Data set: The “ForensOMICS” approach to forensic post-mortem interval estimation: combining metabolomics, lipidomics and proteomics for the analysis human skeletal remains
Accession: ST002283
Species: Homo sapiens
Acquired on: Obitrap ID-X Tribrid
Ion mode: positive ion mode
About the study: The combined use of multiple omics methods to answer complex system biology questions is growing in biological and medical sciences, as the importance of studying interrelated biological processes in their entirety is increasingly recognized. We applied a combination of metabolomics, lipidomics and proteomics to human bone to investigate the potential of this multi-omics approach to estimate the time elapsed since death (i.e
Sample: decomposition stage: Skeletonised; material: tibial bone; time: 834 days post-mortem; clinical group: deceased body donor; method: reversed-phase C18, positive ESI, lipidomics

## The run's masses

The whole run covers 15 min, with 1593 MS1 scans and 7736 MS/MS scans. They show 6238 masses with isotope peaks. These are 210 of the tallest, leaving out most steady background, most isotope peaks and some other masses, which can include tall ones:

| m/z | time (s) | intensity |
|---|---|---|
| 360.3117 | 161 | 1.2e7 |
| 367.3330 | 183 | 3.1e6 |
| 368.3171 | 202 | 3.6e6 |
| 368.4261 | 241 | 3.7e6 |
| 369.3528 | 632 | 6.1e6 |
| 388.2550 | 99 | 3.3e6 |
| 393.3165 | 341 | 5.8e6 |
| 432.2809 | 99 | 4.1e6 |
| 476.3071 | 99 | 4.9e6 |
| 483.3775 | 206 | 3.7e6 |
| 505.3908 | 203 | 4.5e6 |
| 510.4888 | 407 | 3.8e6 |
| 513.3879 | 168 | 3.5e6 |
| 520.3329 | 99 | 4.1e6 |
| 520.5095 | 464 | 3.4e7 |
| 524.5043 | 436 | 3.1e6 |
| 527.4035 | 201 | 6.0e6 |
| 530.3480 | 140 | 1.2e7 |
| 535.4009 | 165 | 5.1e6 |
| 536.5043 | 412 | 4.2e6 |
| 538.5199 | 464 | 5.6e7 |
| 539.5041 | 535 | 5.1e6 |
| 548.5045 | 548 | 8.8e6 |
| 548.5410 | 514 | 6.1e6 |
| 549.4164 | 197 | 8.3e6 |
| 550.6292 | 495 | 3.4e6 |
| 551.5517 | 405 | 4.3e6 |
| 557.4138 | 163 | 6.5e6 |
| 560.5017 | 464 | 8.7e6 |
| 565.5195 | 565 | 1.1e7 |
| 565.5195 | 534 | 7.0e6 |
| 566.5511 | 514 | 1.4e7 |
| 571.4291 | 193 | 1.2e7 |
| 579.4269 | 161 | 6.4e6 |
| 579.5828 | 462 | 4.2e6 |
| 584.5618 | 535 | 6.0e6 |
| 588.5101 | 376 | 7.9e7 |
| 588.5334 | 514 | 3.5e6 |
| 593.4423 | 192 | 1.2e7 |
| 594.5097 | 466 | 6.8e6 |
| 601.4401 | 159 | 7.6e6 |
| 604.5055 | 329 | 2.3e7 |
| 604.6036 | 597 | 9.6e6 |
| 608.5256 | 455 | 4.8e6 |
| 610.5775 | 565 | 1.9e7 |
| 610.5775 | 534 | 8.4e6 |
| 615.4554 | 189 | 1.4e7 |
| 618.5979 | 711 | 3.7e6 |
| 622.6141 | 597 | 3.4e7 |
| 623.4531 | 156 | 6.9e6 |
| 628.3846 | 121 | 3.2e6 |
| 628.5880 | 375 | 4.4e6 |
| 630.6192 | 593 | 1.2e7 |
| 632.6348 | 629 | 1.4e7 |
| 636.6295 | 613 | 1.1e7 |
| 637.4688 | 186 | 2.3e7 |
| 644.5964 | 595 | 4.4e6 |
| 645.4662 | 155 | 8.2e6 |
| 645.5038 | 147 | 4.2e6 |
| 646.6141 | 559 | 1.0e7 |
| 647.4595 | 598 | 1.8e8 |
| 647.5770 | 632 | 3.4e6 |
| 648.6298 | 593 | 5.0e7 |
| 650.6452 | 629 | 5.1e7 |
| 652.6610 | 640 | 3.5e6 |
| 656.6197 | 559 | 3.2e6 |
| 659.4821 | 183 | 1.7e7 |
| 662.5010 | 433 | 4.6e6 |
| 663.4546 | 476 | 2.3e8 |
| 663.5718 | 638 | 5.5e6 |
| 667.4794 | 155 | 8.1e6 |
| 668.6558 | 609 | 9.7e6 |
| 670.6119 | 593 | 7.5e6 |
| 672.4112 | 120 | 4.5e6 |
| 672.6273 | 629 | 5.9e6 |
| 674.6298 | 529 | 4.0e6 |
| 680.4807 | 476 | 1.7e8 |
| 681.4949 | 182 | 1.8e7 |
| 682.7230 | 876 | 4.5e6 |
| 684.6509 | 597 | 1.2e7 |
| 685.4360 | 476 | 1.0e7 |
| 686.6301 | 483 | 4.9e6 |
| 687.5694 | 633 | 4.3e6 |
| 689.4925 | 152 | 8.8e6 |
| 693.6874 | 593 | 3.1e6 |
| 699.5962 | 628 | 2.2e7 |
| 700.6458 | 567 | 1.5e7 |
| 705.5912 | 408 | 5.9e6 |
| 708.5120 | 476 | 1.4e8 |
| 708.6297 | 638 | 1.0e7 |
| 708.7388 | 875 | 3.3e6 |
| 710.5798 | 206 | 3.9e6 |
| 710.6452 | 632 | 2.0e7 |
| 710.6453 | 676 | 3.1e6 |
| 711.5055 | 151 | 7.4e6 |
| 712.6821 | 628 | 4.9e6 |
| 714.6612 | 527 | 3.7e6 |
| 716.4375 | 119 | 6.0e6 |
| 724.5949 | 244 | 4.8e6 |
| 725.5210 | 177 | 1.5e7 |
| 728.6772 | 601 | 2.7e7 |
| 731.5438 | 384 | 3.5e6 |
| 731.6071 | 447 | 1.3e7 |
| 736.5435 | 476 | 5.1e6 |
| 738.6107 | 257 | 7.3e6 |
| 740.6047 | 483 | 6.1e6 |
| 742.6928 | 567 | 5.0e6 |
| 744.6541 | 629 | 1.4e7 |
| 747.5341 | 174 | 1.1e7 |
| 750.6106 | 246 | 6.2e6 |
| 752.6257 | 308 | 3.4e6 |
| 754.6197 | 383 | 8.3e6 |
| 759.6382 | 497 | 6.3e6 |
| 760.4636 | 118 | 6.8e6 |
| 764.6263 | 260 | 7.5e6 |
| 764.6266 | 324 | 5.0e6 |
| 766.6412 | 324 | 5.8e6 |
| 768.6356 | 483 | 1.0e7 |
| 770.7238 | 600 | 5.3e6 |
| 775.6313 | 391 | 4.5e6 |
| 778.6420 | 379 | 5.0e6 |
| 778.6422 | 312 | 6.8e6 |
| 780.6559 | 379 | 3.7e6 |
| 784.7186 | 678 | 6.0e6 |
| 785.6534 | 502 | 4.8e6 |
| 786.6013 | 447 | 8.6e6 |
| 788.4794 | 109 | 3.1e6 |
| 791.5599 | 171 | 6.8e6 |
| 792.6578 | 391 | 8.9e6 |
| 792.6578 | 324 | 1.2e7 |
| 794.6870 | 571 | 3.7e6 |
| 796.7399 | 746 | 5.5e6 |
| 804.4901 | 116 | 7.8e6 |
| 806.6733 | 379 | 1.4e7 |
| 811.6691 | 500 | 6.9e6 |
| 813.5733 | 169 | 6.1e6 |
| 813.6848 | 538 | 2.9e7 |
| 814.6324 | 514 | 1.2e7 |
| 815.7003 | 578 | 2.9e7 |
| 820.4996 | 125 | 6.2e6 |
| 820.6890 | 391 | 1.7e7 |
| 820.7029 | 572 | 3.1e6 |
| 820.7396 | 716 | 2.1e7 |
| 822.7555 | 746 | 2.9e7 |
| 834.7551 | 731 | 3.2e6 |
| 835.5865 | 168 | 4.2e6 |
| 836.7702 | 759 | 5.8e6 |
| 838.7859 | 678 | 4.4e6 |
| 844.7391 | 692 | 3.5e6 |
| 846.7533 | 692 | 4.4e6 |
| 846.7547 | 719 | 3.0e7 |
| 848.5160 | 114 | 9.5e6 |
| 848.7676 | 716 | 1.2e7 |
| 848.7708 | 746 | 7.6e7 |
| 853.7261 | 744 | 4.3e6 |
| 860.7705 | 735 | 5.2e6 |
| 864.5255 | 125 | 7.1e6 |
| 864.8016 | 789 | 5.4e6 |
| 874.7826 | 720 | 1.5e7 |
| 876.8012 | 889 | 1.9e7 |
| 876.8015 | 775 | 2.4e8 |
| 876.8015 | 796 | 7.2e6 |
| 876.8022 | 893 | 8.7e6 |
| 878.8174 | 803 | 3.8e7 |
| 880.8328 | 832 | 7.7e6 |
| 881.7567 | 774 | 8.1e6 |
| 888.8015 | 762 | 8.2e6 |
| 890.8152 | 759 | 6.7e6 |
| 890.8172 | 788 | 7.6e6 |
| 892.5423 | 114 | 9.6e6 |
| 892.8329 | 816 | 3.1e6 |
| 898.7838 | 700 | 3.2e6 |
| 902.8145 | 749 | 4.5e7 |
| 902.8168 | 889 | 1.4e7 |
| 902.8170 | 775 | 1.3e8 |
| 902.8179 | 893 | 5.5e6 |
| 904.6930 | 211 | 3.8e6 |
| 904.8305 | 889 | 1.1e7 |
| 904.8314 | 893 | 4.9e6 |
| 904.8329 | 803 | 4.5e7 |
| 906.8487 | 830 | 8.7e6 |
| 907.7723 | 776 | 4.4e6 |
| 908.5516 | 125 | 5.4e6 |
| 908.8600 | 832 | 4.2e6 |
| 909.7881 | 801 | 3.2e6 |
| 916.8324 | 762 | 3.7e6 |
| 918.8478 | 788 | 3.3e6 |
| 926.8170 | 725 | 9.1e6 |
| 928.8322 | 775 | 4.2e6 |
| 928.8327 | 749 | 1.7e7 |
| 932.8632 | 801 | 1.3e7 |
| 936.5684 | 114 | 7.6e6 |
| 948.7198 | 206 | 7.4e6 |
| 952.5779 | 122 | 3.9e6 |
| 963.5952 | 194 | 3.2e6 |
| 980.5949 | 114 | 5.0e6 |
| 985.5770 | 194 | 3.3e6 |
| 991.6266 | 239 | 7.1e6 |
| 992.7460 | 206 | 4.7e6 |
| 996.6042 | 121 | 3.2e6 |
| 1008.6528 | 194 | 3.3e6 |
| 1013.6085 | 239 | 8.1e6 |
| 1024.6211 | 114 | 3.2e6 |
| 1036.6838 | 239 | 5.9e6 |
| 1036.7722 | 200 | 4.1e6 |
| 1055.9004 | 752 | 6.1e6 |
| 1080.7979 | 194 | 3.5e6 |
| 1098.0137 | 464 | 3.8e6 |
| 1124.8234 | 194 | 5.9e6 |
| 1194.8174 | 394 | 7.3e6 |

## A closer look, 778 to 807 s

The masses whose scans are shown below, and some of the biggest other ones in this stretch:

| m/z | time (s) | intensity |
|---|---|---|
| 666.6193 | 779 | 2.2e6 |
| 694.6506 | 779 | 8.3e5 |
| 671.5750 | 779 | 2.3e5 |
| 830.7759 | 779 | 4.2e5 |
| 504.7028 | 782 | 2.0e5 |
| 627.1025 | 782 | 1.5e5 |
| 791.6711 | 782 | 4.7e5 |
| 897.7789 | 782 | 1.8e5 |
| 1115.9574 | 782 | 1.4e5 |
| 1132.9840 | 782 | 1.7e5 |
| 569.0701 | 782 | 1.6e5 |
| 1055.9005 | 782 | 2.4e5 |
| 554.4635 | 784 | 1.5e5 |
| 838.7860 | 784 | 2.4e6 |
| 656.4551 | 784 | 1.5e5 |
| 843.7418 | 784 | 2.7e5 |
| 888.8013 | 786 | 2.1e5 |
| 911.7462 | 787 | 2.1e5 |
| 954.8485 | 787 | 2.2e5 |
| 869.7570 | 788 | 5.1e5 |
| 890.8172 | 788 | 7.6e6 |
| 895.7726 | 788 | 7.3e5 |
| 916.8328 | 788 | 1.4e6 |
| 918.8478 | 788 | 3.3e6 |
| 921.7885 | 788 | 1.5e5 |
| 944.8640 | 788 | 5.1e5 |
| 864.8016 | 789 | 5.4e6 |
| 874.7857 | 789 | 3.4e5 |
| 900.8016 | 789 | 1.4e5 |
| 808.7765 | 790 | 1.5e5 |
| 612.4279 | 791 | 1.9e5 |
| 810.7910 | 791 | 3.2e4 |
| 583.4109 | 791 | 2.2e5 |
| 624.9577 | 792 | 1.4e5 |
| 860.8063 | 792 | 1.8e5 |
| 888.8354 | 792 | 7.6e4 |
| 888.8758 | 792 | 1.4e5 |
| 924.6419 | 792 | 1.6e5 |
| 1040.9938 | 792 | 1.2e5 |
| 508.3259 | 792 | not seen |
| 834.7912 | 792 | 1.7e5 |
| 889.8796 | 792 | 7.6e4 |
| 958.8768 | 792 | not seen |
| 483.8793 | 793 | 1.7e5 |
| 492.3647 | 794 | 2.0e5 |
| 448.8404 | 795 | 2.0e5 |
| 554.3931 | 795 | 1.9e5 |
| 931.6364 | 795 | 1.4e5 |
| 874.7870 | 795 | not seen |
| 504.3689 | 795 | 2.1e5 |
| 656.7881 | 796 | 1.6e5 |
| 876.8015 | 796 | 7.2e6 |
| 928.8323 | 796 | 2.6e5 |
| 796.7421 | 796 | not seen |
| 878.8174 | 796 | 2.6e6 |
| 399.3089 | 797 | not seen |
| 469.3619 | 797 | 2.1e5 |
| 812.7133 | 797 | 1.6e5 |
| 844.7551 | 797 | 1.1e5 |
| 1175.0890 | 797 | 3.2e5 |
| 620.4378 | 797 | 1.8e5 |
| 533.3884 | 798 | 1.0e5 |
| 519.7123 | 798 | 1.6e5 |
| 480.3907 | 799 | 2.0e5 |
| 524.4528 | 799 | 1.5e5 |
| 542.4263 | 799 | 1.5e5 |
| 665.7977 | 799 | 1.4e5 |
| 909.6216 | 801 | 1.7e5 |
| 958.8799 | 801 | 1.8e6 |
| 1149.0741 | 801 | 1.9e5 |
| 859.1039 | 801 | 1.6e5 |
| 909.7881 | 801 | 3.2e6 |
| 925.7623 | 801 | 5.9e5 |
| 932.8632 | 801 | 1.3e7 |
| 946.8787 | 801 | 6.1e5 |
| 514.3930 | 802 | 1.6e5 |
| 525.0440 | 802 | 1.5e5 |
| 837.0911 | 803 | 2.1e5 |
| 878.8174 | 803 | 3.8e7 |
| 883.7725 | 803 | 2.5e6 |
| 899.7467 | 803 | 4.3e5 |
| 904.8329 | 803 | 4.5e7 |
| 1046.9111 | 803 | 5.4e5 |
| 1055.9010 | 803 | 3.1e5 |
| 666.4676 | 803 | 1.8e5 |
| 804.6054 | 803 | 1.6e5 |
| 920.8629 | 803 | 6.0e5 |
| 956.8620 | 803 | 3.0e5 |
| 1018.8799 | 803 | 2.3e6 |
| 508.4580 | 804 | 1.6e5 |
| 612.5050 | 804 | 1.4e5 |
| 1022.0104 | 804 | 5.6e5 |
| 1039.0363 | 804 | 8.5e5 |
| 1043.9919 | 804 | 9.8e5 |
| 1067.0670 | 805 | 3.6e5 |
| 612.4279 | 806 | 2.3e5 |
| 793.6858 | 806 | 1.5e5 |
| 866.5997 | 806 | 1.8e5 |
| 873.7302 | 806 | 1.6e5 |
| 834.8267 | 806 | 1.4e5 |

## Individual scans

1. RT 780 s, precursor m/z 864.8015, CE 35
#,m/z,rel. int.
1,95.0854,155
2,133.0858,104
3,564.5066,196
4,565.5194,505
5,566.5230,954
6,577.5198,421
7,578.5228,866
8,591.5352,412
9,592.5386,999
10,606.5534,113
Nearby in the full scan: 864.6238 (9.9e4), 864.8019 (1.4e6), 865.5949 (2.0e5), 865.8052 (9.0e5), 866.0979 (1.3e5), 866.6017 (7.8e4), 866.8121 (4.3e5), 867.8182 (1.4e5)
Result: Fragments: 591.5352 C38H71O4+, 577.5198 C37H69O4+, 565.5194 C36H69O4+, 95.0854 C7H11+. triacylglycerol; TG 51:1; C54H102O6; [M+NH4]+. Only the total of carbons and double bonds is known.

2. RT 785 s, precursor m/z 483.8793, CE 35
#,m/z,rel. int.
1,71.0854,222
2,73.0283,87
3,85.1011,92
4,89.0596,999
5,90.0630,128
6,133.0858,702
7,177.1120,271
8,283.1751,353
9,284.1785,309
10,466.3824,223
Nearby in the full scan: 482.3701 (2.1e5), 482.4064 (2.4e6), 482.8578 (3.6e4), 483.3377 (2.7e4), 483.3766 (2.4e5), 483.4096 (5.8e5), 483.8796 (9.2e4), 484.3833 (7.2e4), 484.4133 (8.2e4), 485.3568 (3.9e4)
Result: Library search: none. No formula scored well. Low-mass fragments fit 89.0596 C4H9O2+, 85.1011 C6H13+, 73.0283 C3H5O2+, 71.0854 C5H11+. Possible markers: 89.0596 (polyethylene glycol unit). The spectrum may be mixed.

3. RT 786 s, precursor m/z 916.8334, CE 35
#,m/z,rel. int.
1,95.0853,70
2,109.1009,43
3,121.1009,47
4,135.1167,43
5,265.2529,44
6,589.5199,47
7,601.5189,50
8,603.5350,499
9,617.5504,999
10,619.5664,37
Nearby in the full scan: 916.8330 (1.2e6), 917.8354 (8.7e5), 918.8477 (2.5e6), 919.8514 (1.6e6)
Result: Peaks explained: 617.5504 C40H73O4+, 603.5350 C39H71O4+, 601.5189 C39H69O4+, 589.5199 C38H69O4+, 121.1009 C9H13+, 95.0853 C7H11+. triacylglycerol; TG 55:3; C58H106O6; [M+NH4]+. Only the total of carbons and double bonds is known.

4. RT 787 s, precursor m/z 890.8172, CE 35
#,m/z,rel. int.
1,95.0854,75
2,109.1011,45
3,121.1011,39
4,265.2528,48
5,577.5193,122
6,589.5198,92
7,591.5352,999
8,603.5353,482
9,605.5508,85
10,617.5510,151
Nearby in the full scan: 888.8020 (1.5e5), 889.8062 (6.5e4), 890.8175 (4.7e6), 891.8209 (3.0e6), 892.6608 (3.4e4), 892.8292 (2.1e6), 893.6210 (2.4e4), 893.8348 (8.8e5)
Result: Assigned product ions: 617.5510 C40H73O4+, 605.5508 C39H73O4+, 603.5353 C39H71O4+, 591.5352 C38H71O4+, 589.5198 C38H69O4+, 577.5193 C37H69O4+. triacylglycerol; TG 53:2; C56H104O6; [M+NH4]+.

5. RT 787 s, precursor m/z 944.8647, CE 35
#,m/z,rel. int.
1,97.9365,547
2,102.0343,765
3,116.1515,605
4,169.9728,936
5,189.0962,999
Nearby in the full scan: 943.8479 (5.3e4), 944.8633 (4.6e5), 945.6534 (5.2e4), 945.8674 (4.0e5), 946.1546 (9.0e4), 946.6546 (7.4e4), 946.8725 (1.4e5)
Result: Ion formula probably C60H114NO6+. Some main peaks are unassigned, so the spectrum may be mixed.

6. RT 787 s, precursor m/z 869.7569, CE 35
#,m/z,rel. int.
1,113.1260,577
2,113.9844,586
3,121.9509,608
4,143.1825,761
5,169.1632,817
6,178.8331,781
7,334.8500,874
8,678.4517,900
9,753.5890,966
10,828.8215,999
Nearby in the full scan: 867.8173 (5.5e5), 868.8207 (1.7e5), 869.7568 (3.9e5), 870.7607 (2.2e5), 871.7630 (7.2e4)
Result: Comes out with scan 1, and together they fit one molecule, C54H102O6, as [M+NH4]+ there and [M+Na]+ here. The ion is then C54H102NaO6+.

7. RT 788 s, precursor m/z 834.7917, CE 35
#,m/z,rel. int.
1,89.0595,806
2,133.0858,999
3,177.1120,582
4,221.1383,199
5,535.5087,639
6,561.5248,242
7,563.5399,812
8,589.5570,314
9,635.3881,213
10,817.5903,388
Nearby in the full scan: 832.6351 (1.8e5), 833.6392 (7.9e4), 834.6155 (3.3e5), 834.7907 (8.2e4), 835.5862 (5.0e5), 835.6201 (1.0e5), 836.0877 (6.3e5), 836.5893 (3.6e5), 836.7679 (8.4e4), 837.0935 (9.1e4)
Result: Fragment formulas: 563.5399 C37H71O3+, 535.5087 C35H67O3+. Ion formula probably C53H104NO5+. The spectrum may be mixed.

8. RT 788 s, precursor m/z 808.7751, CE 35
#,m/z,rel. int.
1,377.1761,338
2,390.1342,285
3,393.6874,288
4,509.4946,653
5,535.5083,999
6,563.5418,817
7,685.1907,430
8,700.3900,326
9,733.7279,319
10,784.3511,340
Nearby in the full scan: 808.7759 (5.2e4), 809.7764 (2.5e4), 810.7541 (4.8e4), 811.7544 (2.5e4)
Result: The ion is C51H102NO5+.

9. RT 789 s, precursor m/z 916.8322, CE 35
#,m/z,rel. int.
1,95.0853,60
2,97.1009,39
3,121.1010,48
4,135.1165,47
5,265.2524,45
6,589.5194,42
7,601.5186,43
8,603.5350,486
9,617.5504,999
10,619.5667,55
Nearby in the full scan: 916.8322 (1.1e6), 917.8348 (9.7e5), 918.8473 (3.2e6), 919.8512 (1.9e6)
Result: Assigned product ions: 617.5504 C40H73O4+, 603.5350 C39H71O4+. triacylglycerol; TG 55:3; C58H106O6; [M+NH4]+. Sum composition; the individual chains are not resolved.

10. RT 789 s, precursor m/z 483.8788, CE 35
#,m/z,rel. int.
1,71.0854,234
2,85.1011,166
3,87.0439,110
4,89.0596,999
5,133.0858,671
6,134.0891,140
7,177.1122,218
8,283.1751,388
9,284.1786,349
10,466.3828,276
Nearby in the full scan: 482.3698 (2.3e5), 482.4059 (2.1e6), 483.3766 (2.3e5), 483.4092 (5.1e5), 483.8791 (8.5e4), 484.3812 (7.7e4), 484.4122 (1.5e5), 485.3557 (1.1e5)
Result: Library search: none. No formula scored well. Low-mass fragments fit 89.0596 C4H9O2+, 87.0439 C4H7O2+, 85.1011 C6H13+, 71.0854 C5H11+. Possible markers: 89.0596 (polyethylene glycol unit). The spectrum may be mixed.

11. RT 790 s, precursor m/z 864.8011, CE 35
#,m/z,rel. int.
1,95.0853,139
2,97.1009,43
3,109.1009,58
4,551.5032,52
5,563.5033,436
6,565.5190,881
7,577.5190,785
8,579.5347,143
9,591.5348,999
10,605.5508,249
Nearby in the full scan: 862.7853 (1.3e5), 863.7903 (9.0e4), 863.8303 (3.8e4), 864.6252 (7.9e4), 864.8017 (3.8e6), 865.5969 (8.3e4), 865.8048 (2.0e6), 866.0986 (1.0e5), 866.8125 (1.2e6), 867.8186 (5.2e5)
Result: Assigned product ions: 591.5348 C38H71O4+, 577.5190 C37H69O4+, 565.5190 C36H69O4+, 563.5033 C36H67O4+. [M+NH4]+ of TG 51:1, C54H102O6 (rule-based lipid annotation).

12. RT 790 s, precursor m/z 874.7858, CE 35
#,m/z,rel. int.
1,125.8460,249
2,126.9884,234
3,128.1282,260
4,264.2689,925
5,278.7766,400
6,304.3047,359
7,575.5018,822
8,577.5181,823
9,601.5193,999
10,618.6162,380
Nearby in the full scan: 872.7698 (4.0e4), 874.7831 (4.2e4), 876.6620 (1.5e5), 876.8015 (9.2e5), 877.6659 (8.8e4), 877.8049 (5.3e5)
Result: Peaks explained: 601.5193 C39H69O4+, 264.2689 C18H34N+. The ion is C55H104NO6+. Estimated probability 1.00. Likely class: Glycerolipids.

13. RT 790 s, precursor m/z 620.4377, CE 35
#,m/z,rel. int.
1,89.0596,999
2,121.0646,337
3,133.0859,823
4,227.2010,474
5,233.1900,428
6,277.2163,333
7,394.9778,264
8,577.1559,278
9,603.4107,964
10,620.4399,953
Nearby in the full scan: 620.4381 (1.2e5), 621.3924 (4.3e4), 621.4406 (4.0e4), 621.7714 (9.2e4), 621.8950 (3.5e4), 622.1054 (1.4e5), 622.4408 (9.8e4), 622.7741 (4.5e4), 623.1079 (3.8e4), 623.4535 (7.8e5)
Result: Fragments: 603.4107 C32H59O10+, 227.2010 C14H27O2+, 89.0596 C4H9O2+. Likely formula C32H58O10 ([M+NH4]+, ion C32H62NO10+). Estimated probability 0.93.
Candidates for C32H58O10 [M+NH4]+, with the chance of each:
  Igepal CA, CC(C)(C)CC(C)(C)c1ccc(OCCOCCOCCOCCOCCOCCOCCOCCOCCO)cc1 (0.29)
  CCCCCCCCc1ccc(OCCOCCOCCOCCOCCOCCOCCOCCOCCO)cc1 (0.17)
  CCCCCCCCc1ccccc1OCCOCCOCCOCCOCCOCCOCCOCCOCCO (0.03)
  not listed (0.51)

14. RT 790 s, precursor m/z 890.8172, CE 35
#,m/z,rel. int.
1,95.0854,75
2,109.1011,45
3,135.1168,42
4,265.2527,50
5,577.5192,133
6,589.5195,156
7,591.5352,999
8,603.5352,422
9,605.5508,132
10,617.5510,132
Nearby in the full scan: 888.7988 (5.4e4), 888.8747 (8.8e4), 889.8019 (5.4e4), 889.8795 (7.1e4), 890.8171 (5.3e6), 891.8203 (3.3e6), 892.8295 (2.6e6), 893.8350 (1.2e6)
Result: Assigned ions: 603.5352 C39H71O4+, 591.5352 C38H71O4+, 589.5195 C38H69O4+. [M+NH4]+ of TG 53:2, C56H104O6 (rule-based lipid annotation).

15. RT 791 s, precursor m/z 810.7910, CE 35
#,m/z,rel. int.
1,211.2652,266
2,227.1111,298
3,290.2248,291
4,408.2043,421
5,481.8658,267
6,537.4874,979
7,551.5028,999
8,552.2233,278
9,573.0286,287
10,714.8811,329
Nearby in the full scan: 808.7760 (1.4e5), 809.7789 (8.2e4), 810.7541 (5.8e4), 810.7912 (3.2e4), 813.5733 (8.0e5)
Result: Ion formula probably C51H104NO5+. Some main peaks are unassigned, so the spectrum may be mixed. The spectrum may be mixed.

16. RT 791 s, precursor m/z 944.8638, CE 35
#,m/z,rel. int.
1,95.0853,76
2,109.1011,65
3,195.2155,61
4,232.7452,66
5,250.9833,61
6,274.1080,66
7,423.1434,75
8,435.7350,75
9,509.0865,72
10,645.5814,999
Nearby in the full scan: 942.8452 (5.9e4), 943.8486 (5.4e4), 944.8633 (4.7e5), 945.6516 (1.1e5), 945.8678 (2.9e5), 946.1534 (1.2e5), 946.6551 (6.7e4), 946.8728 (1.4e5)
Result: Fragments: 645.5814 C42H77O4+, 95.0853 C7H11+. Likely formula C60H110O6 ([M+NH4]+, ion C60H114NO6+). Estimated probability 0.92. Likely class: Glycerolipids.
Candidates for C60H110O6 [M+NH4]+, with the chance of each:
  CCCCCCCCC=CCCCCCCCC(=O)OCC(CC)(COC(=O)CCCCCCCC=CCCCCCCCC)COC(=O)CCCCCCCC=CCCCCCCCC (0.11)
  not listed (0.89)

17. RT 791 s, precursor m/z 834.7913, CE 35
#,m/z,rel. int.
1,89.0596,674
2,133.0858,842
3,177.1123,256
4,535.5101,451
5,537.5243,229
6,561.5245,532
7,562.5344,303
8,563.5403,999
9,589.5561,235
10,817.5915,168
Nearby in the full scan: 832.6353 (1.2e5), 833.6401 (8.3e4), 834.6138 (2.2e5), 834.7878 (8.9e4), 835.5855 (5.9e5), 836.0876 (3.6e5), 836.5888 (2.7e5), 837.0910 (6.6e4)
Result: Assigned ions: 563.5403 C37H71O3+, 561.5245 C37H69O3+, 535.5101 C35H67O3+. Ion formula probably C53H104NO5+.

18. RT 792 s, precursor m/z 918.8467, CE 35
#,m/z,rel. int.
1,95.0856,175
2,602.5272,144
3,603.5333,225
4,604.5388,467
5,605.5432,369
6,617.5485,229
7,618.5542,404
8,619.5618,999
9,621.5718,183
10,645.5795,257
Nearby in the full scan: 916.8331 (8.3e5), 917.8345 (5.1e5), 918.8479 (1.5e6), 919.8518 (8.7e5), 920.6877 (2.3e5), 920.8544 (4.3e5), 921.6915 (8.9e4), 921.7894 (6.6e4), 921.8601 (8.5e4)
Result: triacylglycerol; TG 55:2; C58H108O6; [M+NH4]+.

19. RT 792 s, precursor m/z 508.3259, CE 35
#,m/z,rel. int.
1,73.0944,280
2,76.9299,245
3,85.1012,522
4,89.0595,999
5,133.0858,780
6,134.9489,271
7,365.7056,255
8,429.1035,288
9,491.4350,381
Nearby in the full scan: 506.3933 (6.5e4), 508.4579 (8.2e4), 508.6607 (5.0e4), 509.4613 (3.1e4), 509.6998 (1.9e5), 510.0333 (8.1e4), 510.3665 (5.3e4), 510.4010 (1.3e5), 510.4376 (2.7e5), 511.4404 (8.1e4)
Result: Ion formula probably C26H47NNaO7+. This scan alone may not settle the call. Estimated probability 0.78.

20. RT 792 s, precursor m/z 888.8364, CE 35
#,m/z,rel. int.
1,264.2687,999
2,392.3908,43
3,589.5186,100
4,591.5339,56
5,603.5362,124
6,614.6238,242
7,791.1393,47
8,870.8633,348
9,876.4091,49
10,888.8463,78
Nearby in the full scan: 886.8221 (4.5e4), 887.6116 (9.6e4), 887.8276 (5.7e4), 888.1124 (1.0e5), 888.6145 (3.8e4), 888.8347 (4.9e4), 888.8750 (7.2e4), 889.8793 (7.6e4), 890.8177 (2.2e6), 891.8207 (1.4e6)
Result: Ion formula probably C57H110NO5+. This scan alone may not settle the call. Estimated probability 0.79. The spectrum may be mixed.

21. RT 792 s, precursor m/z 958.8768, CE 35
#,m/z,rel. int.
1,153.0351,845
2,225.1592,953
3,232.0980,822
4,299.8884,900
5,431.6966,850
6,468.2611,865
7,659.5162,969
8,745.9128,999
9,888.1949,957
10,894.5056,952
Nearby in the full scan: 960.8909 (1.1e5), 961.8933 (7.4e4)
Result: Ion formula probably C61H116NO6+. This scan alone may not settle the call. Some main peaks are unassigned, so the spectrum may be mixed.

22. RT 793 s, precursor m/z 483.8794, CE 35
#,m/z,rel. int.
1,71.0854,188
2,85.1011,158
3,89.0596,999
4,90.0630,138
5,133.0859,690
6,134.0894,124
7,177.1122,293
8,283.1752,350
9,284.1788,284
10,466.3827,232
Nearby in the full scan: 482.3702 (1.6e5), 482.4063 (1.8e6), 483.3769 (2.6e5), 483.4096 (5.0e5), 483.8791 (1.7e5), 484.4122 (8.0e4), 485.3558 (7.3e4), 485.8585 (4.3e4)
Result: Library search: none. No formula scored well. Low-mass fragments fit 89.0596 C4H9O2+, 85.1011 C6H13+, 71.0854 C5H11+. Possible markers: 89.0596 (polyethylene glycol unit). The spectrum may be mixed.

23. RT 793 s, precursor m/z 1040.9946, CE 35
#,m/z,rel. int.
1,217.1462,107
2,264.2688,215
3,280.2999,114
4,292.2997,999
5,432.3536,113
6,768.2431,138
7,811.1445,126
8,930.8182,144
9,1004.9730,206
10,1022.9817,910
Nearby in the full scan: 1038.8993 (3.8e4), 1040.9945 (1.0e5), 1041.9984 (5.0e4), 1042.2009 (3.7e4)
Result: Likely formula C68H129NO5 ([M+H]+, ion C68H130NO5+). Estimated probability 0.97. Likely class: Fatty Acyls.
Candidates for C68H129NO5 [M+H]+, with the chance of each:
  CCCCCC=CCC=CCCCCCCCC(=O)OCCCCCCCCCCCCCCCCCCCCCCCCCCCCCC(=O)NC(CO)C(O)C=CCCCCCCCCCCCCCCC (0.16)
  N-(omega-linoleoyloxydotricontanoyl)sphingosine, CCCCCC=CCC=CCCCCCCCC(=O)OCCCCCCCCCCCCCCCCCCCCCCCCCCCCCCCC(=O)NC(CO)C(O)C=CCCCCCCCCCCCCC (0.04)
  CCCCCC=CCC=CCCCCCCCCCC(=O)OCCCCCCCCCCCCCCCCCCCCCCCCCCCC(=O)NC(CO)C(O)C=CCCCCCCCCCCCCCCC (0.04)
  CCCCCCCCC=CCCCCCCCCCCCC(=O)OCCCCCCCCCCCCCCC=CCCCCCCCCCC(=O)NC(CO)C(O)C=CCCCCCCCCCCCCCCC (0.04)
  not listed (0.72)

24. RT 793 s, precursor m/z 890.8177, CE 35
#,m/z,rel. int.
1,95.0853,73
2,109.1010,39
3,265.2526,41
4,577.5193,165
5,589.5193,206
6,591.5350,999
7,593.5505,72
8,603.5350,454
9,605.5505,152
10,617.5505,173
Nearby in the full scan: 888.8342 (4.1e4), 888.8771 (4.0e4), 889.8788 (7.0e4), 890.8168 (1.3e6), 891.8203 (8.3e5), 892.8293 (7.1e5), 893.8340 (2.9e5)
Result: Peaks explained: 617.5505 C40H73O4+, 603.5350 C39H71O4+, 591.5350 C38H71O4+, 589.5193 C38H69O4+. Level 3: TG 53:2 | C56H104O6 | [M+NH4]+. Only the total of carbons and double bonds is known.

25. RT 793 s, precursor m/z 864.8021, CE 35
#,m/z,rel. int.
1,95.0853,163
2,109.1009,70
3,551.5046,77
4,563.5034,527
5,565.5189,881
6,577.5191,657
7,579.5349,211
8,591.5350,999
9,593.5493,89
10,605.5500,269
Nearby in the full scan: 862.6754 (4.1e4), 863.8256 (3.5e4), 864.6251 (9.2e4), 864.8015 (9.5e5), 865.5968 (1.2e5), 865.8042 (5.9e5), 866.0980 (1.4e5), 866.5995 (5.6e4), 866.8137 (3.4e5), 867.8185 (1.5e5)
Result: Assigned ions: 605.5500 C39H73O4+, 591.5350 C38H71O4+, 579.5349 C37H71O4+, 577.5191 C37H69O4+, 565.5189 C36H69O4+, 563.5034 C36H67O4+. triacylglycerol; TG 51:1; C54H102O6; [M+NH4]+. Only the total of carbons and double bonds is known.

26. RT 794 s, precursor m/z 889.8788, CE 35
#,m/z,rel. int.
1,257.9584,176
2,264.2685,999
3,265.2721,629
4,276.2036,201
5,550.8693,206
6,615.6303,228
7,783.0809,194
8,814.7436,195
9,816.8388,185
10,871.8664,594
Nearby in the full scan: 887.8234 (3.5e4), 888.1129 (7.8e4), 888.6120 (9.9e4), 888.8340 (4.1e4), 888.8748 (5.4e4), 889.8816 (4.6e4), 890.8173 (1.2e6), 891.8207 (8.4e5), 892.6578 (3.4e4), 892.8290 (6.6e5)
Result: Ion formula probably C58H114NO4+. What was isolated is the M+1 isotope of that ion.

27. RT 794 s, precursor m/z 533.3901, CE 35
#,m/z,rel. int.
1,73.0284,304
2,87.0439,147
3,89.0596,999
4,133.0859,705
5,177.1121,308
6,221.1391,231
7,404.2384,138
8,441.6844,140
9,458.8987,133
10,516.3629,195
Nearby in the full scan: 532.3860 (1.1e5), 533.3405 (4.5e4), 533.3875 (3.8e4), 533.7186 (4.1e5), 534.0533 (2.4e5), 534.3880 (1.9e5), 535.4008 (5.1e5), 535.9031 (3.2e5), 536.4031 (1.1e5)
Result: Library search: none. No formula scored well. Low-mass fragments fit 89.0596 C4H9O2+, 87.0439 C4H7O2+, 73.0284 C3H5O2+. Possible markers: 89.0596 (polyethylene glycol unit). The spectrum may be mixed.

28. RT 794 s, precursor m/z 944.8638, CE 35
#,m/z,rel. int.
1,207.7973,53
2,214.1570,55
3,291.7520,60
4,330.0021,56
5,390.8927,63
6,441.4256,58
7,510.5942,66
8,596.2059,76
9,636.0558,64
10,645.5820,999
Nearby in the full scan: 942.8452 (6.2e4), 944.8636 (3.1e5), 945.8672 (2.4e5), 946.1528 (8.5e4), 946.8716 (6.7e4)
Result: Likely formula C60H110O6 ([M+NH4]+, ion C60H114NO6+). Estimated probability 0.86. Likely class: Glycerolipids.
Candidates for C60H110O6 [M+NH4]+, with the chance of each:
  CCCCCCCCC=CCCCCCCCC(=O)OCC(CC)(COC(=O)CCCCCCCC=CCCCCCCCC)COC(=O)CCCCCCCC=CCCCCCCCC (0.29)
  not listed (0.71)

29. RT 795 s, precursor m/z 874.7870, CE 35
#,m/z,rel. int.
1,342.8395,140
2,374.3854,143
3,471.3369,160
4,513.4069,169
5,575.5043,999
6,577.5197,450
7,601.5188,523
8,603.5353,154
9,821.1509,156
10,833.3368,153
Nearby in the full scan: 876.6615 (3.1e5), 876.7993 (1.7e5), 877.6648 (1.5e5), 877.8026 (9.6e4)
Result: Fragments: 601.5188 C39H69O4+, 577.5197 C37H69O4+, 575.5043 C37H67O4+. triacylglycerol; TG 52:3; C55H100O6; [M+NH4]+. Only the total of carbons and double bonds is known.

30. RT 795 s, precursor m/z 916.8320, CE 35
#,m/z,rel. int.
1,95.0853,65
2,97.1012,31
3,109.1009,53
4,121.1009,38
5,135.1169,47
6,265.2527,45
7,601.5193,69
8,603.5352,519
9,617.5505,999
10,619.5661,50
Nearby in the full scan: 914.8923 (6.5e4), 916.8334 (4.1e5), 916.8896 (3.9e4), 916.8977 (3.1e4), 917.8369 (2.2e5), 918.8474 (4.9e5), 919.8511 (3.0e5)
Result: Assigned ions: 619.5661 C40H75O4+, 617.5505 C40H73O4+, 603.5352 C39H71O4+, 601.5193 C39H69O4+, 109.1009 C8H13+, 95.0853 C7H11+. Level 3: TG 55:3 | C58H106O6 | [M+NH4]+.

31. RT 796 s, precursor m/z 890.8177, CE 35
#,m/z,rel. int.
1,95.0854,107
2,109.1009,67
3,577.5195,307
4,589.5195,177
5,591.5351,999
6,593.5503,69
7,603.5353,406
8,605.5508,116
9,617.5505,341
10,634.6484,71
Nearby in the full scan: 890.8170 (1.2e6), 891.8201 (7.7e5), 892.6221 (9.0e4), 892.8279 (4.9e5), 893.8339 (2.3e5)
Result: Assigned product ions: 617.5505 C40H73O4+, 605.5508 C39H73O4+, 603.5353 C39H71O4+, 591.5351 C38H71O4+, 589.5195 C38H69O4+, 577.5195 C37H69O4+. Level 3: TG 53:2 | C56H104O6 | [M+NH4]+. Only the total of carbons and double bonds is known.

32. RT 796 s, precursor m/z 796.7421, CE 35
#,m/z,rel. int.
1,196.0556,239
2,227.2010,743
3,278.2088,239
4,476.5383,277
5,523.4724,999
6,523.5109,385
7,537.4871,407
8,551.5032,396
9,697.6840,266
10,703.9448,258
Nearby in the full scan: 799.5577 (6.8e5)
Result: Fragments: 537.4871 C34H65O4+, 523.4724 C33H63O4+, 227.2010 C14H27O2+. triacylglycerol; TG 46:0; C49H94O6; [M+NH4]+.

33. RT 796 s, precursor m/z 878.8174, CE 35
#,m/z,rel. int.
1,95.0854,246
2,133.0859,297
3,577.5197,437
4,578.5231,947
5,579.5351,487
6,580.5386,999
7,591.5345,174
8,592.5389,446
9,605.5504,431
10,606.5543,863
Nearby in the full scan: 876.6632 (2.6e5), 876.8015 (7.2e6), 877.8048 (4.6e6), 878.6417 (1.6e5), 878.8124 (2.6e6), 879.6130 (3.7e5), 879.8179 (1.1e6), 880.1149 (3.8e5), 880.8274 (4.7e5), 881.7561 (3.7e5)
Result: Fragment formulas: 605.5504 C39H73O4+, 579.5351 C37H71O4+, 577.5197 C37H69O4+. triacylglycerol; TG 52:1; C55H104O6; [M+NH4]+. Sum composition; the individual chains are not resolved.

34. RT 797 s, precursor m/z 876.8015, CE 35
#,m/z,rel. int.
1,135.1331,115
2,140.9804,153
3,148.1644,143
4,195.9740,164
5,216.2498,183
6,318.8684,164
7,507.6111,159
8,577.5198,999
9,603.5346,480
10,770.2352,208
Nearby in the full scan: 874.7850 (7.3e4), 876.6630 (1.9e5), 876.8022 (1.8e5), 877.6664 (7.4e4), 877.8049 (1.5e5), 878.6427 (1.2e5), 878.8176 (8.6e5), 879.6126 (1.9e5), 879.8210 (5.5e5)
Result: Peaks explained: 603.5346 C39H71O4+, 577.5198 C37H69O4+. Ion formula probably C55H106NO6+.

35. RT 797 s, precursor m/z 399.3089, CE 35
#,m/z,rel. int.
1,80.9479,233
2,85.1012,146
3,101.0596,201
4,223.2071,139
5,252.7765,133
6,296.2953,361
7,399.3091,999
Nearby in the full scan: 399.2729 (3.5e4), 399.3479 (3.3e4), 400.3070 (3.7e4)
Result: Ion formula probably C21H44NaO5+. This ion alone may not settle the call.

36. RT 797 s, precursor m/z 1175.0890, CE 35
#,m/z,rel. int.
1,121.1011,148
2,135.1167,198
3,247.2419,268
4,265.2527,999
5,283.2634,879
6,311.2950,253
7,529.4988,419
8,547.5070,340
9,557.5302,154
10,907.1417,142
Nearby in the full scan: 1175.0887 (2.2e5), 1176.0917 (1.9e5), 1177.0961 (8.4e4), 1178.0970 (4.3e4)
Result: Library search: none. No formula scored well. Low-mass fragments fit 135.1167 C10H15+, 121.1011 C9H13+.

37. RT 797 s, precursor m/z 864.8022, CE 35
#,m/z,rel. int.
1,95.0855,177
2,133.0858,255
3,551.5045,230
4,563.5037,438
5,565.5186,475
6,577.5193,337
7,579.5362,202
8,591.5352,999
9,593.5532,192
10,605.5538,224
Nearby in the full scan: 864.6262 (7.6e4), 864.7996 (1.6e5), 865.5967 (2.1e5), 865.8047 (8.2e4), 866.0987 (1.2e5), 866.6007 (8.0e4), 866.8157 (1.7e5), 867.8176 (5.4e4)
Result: Fragment formulas: 591.5352 C38H71O4+, 579.5362 C37H71O4+, 577.5193 C37H69O4+, 565.5186 C36H69O4+, 563.5037 C36H67O4+, 551.5045 C35H67O4+. triacylglycerol; TG 51:1; C54H102O6; [M+NH4]+. Sum composition; the individual chains are not resolved.

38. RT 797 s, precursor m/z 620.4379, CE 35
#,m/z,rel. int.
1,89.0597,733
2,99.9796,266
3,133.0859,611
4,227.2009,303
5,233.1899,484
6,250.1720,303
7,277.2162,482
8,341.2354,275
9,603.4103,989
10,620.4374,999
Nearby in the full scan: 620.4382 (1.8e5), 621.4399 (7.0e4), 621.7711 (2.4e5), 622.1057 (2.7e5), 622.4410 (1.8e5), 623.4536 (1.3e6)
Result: Fragments: 603.4103 C32H59O10+, 277.2162 C18H29O2+, 233.1899 C16H25O+, 89.0597 C4H9O2+. The ion is C32H62NO10+. Estimated probability 0.97.

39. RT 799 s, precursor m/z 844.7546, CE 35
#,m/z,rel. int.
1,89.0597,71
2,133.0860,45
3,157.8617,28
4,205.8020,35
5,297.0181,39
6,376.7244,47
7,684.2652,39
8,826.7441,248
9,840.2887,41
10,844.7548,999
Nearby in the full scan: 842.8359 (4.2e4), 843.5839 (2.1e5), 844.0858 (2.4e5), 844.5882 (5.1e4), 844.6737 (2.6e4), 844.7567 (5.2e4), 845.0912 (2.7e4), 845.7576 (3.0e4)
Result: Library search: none. No formula scored well. Neutral losses: H2O to 826.7441. Low-mass fragments fit 89.0597 C4H9O2+. Possible markers: 89.0597 (polyethylene glycol unit). The spectrum may be mixed.

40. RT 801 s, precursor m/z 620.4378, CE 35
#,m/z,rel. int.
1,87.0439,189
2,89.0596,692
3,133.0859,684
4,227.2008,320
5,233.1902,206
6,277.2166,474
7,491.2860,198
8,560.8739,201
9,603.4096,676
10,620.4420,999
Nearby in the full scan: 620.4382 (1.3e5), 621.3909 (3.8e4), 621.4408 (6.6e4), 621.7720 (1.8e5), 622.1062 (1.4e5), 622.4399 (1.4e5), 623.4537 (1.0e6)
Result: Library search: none. No formula scored well. Neutral losses: NH3 to 603.4096. Low-mass fragments fit 89.0596 C4H9O2+, 87.0439 C4H7O2+. Possible markers: 89.0596 (polyethylene glycol unit).

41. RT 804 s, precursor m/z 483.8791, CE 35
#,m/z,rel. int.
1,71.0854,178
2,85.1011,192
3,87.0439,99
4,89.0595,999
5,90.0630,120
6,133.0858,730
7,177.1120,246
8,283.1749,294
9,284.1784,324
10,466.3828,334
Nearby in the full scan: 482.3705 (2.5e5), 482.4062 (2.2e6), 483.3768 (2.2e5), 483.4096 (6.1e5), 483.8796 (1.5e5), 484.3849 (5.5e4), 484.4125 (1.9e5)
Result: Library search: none. No formula scored well. Low-mass fragments fit 89.0595 C4H9O2+, 87.0439 C4H7O2+, 85.1011 C6H13+, 71.0854 C5H11+. Possible markers: 89.0595 (polyethylene glycol unit). The spectrum may be mixed.

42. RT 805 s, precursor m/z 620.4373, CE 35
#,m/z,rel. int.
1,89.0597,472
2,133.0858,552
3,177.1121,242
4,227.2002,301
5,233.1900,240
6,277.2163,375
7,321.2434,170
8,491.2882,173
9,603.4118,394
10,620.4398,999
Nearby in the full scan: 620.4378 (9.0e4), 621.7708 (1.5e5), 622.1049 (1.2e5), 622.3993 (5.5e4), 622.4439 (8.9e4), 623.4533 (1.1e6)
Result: Assigned product ions: 603.4118 C32H59O10+, 89.0597 C4H9O2+. Likely formula C32H58O10 ([M+NH4]+, ion C32H62NO10+). Estimated probability 0.93.
Candidates for C32H58O10 [M+NH4]+, with the chance of each:
  Igepal CA, CC(C)(C)CC(C)(C)c1ccc(OCCOCCOCCOCCOCCOCCOCCOCCOCCO)cc1 (0.29)
  CCCCCCCCc1ccc(OCCOCCOCCOCCOCCOCCOCCOCCOCCO)cc1 (0.17)
  CCCCCCCCc1ccccc1OCCOCCOCCOCCOCCOCCOCCOCCOCCO (0.03)
  not listed (0.51)

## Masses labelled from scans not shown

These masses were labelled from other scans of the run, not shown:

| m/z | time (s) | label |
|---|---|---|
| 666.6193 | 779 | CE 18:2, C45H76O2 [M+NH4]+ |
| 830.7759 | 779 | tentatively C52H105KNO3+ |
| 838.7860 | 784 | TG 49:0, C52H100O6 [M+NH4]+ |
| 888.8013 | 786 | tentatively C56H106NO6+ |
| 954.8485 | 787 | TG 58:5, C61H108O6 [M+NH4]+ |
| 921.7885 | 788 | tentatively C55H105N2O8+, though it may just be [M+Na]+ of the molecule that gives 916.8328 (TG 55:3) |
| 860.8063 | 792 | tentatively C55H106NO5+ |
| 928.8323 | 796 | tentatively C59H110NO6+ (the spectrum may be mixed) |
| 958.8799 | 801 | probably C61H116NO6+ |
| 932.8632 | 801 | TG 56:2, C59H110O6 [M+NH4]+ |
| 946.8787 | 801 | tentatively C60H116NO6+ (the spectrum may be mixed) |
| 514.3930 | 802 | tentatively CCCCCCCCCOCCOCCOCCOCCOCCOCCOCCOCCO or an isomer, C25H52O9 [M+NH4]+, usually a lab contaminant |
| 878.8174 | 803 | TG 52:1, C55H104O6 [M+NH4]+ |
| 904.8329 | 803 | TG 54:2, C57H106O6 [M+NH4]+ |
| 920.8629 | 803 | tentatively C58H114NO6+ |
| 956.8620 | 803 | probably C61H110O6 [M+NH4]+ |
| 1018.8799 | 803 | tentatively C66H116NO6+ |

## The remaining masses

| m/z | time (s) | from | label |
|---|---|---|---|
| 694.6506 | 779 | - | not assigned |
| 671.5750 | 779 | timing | probably [M+Na]+ of the molecule that gives 666.6193 (CE 18:2) |
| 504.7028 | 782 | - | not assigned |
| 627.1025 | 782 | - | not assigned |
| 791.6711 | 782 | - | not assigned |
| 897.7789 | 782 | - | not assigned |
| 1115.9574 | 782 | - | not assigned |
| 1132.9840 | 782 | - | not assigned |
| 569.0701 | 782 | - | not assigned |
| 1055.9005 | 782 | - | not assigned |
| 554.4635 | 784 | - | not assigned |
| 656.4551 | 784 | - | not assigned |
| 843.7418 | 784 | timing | probably [M+Na]+ of the molecule that gives 838.7860 (TG 49:0) |
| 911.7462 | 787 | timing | probably [M+K]+ of the molecule that gives 890.8172 (TG 53:2) |
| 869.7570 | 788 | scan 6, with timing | probably [M+Na]+ of the molecule that gives 864.8016 (TG 51:1) |
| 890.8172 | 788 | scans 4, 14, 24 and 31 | TG 53:2, C56H104O6 [M+NH4]+ |
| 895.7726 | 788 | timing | probably [M+Na]+ of the molecule that gives 890.8172 (TG 53:2) |
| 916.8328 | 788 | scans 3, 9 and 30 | TG 55:3, C58H106O6 [M+NH4]+ |
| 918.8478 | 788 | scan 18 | TG 55:2, C58H108O6 [M+NH4]+ |
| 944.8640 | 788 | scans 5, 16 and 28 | probably C60H110O6 [M+NH4]+ |
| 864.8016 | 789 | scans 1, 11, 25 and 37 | TG 51:1, C54H102O6 [M+NH4]+ |
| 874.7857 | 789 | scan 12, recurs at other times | C55H104NO6+ (perhaps background, or a peak's tail) |
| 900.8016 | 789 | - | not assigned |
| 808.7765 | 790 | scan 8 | probably C51H102NO5+ |
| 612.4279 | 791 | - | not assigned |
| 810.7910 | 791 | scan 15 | tentatively C51H104NO5+ (the spectrum may be mixed) |
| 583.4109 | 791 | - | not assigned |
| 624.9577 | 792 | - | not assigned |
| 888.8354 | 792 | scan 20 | tentatively C57H110NO5+ (the spectrum may be mixed) |
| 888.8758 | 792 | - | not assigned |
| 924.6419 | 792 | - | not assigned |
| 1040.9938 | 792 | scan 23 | probably C68H129NO5 [M+H]+ |
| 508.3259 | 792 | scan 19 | tentatively C26H47NNaO7+ (not in the survey scan, so doubtful) |
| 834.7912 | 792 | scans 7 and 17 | tentatively C53H104NO5+ (the spectrum may be mixed) |
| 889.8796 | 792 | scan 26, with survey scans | probably an isotope peak of 888.8758 |
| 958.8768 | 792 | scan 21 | tentatively C61H116NO6+ (the spectrum may be mixed) (not in the survey scan, so doubtful) |
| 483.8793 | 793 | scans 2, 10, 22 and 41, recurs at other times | not assigned (perhaps background, or a peak's tail) |
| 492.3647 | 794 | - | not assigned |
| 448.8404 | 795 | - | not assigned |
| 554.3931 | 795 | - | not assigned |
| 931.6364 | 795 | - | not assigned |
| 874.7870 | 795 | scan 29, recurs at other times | TG 52:3, C55H100O6 [M+NH4]+ (not in the survey scan, so doubtful) (perhaps background, or a peak's tail) |
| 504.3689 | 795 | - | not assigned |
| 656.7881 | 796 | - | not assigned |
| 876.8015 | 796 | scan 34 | tentatively C55H106NO6+ |
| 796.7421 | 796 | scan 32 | TG 46:0, C49H94O6 [M+NH4]+ (not in the survey scan, so doubtful) |
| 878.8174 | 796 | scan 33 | TG 52:1, C55H104O6 [M+NH4]+ |
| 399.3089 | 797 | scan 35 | tentatively C21H44NaO5+ (not in the survey scan, so doubtful) |
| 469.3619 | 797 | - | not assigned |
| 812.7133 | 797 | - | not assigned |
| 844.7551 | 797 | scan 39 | not assigned |
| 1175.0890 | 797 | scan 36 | not assigned |
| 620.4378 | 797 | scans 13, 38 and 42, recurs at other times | probably C32H58O10 [M+NH4]+ (perhaps background, or a peak's tail) |
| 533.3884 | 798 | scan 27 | not assigned |
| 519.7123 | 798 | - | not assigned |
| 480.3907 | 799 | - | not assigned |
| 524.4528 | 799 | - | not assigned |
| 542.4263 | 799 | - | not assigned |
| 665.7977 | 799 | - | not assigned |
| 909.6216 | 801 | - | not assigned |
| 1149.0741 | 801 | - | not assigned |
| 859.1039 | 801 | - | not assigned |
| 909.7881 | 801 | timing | probably [M+Na]+ of the molecule that gives 904.8329 (TG 54:2) |
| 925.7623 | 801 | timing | probably [M+K]+ of the molecule that gives 904.8329 (TG 54:2) |
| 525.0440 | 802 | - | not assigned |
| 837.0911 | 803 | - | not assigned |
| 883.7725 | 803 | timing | probably [M+Na]+ of the molecule that gives 878.8174 (TG 52:1) |
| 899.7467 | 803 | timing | probably [M+K]+ of the molecule that gives 878.8174 (TG 52:1) |
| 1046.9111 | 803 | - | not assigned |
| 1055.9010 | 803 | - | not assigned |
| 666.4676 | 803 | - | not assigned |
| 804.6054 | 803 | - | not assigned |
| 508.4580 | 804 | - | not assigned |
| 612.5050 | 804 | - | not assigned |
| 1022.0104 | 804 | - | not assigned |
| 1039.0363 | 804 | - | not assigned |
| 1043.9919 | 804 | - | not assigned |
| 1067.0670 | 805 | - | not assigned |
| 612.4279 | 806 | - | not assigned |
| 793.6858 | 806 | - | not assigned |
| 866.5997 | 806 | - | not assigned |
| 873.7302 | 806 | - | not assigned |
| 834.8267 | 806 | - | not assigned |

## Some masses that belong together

- At 779 s, 2 masses probably come from one molecule, CE 18:2 (C45H76O2): 666.6193 [M+NH4]+ and 671.5750 [M+Na]+.
- At 784 s, 2 masses probably come from one molecule, TG 49:0 (C52H100O6): 838.7860 [M+NH4]+ and 843.7418 [M+Na]+.
- At 788 s, 3 masses probably come from one molecule, TG 53:2 (C56H104O6): 890.8172 [M+NH4]+, 895.7726 [M+Na]+ and 911.7462 [M+K]+.
- At 789 s, 2 masses probably come from one molecule, TG 51:1 (C54H102O6): 864.8016 [M+NH4]+ and 869.7570 [M+Na]+.
- At 803 s, 3 masses probably come from one molecule, TG 54:2 (C57H106O6): 904.8329 [M+NH4]+, 909.7881 [M+Na]+ and 925.7623 [M+K]+.
- At 803 s, 3 masses probably come from one molecule, TG 52:1 (C55H104O6): 878.8174 [M+NH4]+, 883.7725 [M+Na]+ and 899.7467 [M+K]+.